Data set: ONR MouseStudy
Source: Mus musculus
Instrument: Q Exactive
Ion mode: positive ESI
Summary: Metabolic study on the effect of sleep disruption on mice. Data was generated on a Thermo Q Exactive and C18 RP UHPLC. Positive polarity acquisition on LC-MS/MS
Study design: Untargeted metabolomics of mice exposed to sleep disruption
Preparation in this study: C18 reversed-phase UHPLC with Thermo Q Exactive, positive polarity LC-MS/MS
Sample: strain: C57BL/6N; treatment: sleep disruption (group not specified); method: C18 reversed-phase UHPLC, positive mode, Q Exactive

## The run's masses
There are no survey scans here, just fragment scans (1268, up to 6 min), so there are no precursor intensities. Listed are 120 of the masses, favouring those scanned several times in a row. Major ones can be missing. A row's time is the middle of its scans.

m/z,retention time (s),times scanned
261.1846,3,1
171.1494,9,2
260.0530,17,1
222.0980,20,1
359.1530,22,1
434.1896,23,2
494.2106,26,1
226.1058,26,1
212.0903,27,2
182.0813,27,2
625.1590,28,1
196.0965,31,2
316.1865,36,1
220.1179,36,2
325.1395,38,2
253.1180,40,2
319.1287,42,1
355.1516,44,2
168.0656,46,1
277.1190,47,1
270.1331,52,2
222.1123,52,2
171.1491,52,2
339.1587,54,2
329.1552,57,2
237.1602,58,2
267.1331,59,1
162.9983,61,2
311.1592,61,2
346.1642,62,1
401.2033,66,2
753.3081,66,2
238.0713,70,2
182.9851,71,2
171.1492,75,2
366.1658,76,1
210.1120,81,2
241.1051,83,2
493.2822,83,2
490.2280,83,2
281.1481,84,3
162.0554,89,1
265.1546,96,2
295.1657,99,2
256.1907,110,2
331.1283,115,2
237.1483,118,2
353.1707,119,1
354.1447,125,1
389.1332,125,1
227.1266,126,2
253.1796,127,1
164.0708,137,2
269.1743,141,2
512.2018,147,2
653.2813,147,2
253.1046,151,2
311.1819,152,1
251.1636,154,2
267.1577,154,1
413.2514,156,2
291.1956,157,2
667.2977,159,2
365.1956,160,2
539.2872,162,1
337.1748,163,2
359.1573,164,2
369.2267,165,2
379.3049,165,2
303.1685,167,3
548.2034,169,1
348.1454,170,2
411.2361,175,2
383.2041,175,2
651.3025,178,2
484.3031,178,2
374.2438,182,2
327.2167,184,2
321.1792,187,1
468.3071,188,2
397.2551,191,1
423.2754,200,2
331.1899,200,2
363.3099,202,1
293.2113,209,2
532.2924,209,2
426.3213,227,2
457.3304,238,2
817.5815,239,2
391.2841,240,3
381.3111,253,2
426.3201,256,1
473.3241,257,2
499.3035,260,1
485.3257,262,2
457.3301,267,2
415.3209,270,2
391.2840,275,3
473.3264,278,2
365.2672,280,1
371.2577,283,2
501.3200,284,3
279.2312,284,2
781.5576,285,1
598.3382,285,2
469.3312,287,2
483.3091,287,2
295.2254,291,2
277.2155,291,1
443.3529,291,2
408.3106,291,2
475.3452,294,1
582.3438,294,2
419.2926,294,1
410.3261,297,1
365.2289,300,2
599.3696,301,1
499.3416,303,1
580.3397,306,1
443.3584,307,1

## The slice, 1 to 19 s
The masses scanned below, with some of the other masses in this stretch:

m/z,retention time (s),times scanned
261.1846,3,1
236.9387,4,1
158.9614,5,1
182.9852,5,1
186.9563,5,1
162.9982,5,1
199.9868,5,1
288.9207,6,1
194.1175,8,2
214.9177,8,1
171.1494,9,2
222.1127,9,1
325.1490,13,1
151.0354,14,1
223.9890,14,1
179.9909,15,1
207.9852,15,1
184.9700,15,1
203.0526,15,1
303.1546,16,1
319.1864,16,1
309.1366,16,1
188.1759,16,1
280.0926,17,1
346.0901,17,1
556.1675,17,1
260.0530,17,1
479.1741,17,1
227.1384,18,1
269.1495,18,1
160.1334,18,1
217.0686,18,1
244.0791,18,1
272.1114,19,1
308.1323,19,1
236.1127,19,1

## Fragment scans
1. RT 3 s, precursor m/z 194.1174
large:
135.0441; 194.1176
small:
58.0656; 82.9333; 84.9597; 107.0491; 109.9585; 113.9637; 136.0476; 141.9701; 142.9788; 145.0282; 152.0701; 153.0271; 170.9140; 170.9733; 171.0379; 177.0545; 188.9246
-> Tentatively (4-carboxyphenyl)methyl-trimethylazanium, C[N+](C)(C)Cc1ccc(C(=O)O)cc1 (C11H16NO2, [M]+). (p = 0.63).
Chance of each structure for C11H16NO2 [M]+: 0.63 (4-carboxyphenyl)methyl-trimethylazanium, C[N+](C)(C)Cc1ccc(C(=O)O)cc1 | 0.03 (3-carboxyphenyl)methyl-trimethylazanium, C[N+](C)(C)Cc1cccc(C(=O)O)c1 | 0.34 not listed
Assigned peaks: m/z 194.1176 C11H16NO2+ precursor | m/z 135.0441 C8H7O2+ | m/z 107.0491 C7H7O+ | m/z 58.0656 C3H8N+

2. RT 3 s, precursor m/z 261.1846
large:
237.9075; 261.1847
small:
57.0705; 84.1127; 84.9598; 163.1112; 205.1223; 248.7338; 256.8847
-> Best ion formula, uncertain: C17H25O2+. This scan alone may not settle the call.

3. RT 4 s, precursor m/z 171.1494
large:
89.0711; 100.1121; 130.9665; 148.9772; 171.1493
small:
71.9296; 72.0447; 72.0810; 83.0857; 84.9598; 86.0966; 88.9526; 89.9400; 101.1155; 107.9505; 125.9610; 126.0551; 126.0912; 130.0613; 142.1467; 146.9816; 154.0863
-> Ion C9H19N2O+, likely [M+H]+ of C9H18N2O; structure open. Much of the strong signal is not assigned to this ion.

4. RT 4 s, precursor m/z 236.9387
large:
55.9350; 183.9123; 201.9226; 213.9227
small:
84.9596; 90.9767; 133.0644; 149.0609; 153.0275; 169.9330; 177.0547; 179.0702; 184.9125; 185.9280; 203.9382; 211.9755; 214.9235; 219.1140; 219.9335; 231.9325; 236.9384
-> Likely inorganic or metal-containing ion. (p = 0.80)

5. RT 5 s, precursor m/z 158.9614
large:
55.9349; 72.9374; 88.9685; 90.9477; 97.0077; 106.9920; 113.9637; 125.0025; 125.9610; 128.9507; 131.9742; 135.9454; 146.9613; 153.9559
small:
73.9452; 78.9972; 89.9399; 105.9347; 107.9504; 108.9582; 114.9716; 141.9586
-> Likely salt cluster ion. (p = 0.80)

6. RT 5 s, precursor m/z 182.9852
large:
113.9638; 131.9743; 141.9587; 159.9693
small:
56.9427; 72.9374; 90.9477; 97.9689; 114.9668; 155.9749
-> Likely inorganic or metal-containing ion. (p = 0.80)

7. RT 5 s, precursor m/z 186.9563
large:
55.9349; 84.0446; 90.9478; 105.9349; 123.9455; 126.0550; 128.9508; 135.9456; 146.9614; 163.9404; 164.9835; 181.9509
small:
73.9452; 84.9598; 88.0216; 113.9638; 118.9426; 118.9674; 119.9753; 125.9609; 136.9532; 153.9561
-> Likely inorganic or metal-containing ion. (p = 0.80)

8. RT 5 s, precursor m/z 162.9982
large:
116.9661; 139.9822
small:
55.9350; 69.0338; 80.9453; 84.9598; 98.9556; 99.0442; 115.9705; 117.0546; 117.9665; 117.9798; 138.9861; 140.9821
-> Likely inorganic or metal-containing ion. (p = 0.80)

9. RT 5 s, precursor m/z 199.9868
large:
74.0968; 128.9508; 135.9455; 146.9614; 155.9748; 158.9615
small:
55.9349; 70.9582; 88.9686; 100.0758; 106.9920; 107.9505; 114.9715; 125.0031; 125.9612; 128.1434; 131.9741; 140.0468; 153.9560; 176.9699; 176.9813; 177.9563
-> Likely inorganic or metal-containing ion. (p = 0.80)

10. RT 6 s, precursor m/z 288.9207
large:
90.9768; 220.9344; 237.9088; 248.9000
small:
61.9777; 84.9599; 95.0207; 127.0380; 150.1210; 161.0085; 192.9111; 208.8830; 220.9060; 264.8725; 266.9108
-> Likely inorganic or metal-containing ion. (p = 0.80)

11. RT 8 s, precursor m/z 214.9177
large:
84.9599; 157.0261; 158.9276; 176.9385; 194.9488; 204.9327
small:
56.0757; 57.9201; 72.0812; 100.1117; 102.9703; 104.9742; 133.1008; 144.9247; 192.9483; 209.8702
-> Likely inorganic or metal-containing ion. (p = 0.80)

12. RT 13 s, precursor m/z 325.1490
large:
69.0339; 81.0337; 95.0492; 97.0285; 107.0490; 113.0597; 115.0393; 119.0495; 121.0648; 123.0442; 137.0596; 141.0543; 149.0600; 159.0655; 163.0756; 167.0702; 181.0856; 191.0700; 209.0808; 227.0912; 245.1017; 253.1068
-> Best ion formula, uncertain: C13H25O9+. (p = 0.69).
Assigned peaks: m/z 253.1068 C13H17O5+ | m/z 245.1017 C11H17O6+ | m/z 227.0912 C11H15O5+ | m/z 209.0808 C11H13O4+ | m/z 191.0700 C11H11O3+ | m/z 181.0856 C10H13O3+ | m/z 167.0702 C9H11O3+ | m/z 163.0756 C10H11O2+ | m/z 159.0655 C7H11O4+ | m/z 149.0600 C9H9O2+ | m/z 141.0543 C7H9O3+ | m/z 137.0596 C8H9O2+ | m/z 123.0442 C7H7O2+ | m/z 121.0648 C8H9O+ | m/z 119.0495 C8H7O+ | m/z 115.0393 C5H7O3+ | m/z 113.0597 C6H9O2+ | m/z 107.0490 C7H7O+ | m/z 97.0285 C5H5O2+ | m/z 95.0492 C6H7O+ | m/z 81.0337 C5H5O+ | m/z 69.0339 C4H5O+

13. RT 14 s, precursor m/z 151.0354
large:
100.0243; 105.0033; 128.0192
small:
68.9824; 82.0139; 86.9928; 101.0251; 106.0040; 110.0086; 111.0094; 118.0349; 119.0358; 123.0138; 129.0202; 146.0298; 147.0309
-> Probably not a sample metabolite as such: magnesium adduct ion, MgC5H7N2O2+. (p = 0.79)

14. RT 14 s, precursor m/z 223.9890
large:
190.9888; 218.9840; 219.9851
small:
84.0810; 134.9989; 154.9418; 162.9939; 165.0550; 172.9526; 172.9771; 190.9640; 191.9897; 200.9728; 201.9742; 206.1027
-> Likely metal adduct ion. (p = 0.58)

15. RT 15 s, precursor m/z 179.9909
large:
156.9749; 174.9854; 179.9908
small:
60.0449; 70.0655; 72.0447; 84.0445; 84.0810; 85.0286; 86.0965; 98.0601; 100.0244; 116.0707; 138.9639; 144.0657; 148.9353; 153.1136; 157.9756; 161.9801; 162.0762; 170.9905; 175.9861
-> Best ion formula, uncertain: C5H3NNaO5+. Possibly formed in the source.

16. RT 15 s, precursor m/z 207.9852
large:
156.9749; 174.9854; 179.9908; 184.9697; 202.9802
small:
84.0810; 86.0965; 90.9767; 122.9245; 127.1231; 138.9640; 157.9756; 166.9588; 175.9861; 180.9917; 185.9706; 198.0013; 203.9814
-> Likely inorganic or metal-containing ion. (p = 0.80)

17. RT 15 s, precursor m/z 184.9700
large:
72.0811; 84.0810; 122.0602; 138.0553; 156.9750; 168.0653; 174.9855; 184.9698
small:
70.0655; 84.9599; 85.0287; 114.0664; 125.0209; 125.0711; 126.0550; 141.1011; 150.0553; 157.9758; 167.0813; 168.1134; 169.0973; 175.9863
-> Losses from the precursor: CO to 156.9750. No confident formula. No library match.

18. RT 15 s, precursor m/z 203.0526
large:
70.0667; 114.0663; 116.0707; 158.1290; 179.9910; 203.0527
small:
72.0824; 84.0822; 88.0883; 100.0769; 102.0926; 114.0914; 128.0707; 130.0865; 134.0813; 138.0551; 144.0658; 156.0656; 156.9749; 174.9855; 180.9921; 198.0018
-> Low-mass fragments fit 138.0551 C7H8NO2+. No confident formula. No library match.

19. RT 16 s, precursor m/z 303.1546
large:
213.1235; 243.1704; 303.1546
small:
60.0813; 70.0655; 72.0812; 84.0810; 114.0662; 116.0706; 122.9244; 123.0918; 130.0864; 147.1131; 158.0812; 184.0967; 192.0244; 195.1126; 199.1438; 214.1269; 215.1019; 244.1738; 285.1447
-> Best ion formula, uncertain: C13H23N2O6+. This scan alone may not settle the call. (p = 0.64).
Assigned peaks: m/z 303.1546 C13H23N2O6+ precursor | m/z 213.1235 C10H17N2O3+ | m/z 184.0967 C9H14NO3+ | m/z 123.0918 C7H11N2+ | m/z 84.0810 C5H10N+ | m/z 72.0812 C4H10N+ | m/z 70.0655 C4H8N+

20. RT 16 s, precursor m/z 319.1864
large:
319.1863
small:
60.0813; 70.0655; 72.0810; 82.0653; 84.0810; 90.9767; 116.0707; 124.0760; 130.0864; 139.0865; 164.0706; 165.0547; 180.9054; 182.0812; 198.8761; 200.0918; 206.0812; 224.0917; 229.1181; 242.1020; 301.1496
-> Low-mass fragments fit 130.0864 C6H12NO2+, 124.0760 C7H10NO+, 116.0707 C5H10NO2+, 84.0810 C5H10N+, 82.0653 C5H8N+, 72.0810 C4H10N+, 70.0655 C4H8N+, 60.0813 C3H10N+. Candidate ion formulas, none certain: C14H27N2O6+, score 0.17. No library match.

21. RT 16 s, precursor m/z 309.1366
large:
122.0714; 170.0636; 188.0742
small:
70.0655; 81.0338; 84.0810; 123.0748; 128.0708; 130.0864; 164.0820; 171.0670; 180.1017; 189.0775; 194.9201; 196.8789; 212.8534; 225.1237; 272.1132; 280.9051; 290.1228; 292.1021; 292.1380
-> [M]+ of C14H21N4O2S, probably Cc1ncc(C[n+]2c(CCO)sc(CCO)c2C)c(N)n1. (p = 0.73).
Chance of each structure for C14H21N4O2S [M]+: 0.73 Cc1ncc(C[n+]2c(CCO)sc(CCO)c2C)c(N)n1 | 0.27 not listed
Assigned peaks: m/z 188.0742 C8H14NO2S+ | m/z 170.0636 C8H12NOS+ | m/z 130.0864 C6H12NO2+ | m/z 128.0708 C6H10NO2+ | m/z 122.0714 C6H8N3+ from *Cc1cnc(C)nc1N | m/z 84.0810 C5H10N+

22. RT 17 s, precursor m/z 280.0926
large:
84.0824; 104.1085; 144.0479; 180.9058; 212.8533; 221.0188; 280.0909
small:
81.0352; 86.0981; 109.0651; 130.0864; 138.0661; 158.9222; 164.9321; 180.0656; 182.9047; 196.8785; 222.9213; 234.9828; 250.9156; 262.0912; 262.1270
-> Tentatively Glycero-3-phosphocholine, C[N+](C)(C)CCOP(=O)([O-])OCC(O)CO (C8H20NO6P, [M+Na]+). Much of the strong signal is not assigned to this ion.

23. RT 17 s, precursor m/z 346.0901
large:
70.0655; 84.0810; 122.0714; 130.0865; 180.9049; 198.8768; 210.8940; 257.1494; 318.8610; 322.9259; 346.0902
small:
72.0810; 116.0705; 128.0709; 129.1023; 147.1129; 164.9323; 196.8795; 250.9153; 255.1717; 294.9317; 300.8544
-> Low-mass fragments fit 147.1129 C6H15N2O2+, 130.0865 C6H12NO2+, 128.0709 C6H10NO2+, 116.0705 C5H10NO2+, 84.0810 C5H10N+, 72.0810 C4H10N+, 70.0655 C4H8N+. No confident formula. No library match.

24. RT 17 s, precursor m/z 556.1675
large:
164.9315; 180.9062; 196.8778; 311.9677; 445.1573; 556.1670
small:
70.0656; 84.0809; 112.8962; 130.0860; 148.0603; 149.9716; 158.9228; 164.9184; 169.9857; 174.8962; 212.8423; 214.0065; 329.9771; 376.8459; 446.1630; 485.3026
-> Low-mass fragments fit 84.0809 C5H10N+, 70.0656 C4H8N+. No confident formula. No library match.

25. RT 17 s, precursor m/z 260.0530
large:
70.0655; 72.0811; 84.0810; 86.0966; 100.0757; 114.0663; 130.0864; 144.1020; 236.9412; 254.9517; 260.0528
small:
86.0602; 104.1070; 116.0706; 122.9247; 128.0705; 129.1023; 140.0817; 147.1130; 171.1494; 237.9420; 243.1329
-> Ion formula C8H15KNO6+; adduct and structure open. Another ion of the same compound would help confirm this.

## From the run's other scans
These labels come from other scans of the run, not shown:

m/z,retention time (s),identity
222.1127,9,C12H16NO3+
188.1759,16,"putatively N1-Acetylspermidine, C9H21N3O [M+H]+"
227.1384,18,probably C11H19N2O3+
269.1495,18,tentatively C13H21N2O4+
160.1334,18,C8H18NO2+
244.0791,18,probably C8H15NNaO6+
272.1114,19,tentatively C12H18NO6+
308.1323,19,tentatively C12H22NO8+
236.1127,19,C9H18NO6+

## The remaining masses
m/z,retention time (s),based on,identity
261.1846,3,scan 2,tentatively C17H25O2+
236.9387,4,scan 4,probably an inorganic or metal-containing ion
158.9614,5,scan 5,probably a salt cluster ion
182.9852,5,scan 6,probably an inorganic or metal-containing ion
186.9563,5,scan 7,probably an inorganic or metal-containing ion
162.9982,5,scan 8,probably an inorganic or metal-containing ion
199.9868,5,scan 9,probably an inorganic or metal-containing ion
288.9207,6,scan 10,probably an inorganic or metal-containing ion
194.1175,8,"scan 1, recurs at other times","tentatively (4-carboxyphenyl)methyl-trimethylazanium, C11H16NO2 [M]+, usually a lab contaminant (perhaps background, or a peak's tail)"
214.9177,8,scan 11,probably an inorganic or metal-containing ion
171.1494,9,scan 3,probably C9H18N2O [M+H]+ (the spectrum may be mixed)
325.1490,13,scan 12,tentatively C13H25O9+
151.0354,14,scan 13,probably a magnesium adduct ion
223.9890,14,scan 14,probably a metal adduct ion
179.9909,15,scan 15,tentatively C5H3NNaO5+
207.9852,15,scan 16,probably an inorganic or metal-containing ion
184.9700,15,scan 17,unknown
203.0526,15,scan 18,unknown
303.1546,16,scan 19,tentatively C13H23N2O6+
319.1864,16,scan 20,unknown
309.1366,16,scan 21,"likely Cc1ncc(C[n+]2c(CCO)sc(CCO)c2C)c(N)n1, C14H21N4O2S [M]+"
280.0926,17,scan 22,"tentatively Glycero-3-phosphocholine, C8H20NO6P [M+Na]+ (the spectrum may be mixed)"
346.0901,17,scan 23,unknown
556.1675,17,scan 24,unknown
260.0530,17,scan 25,probably C8H15KNO6+
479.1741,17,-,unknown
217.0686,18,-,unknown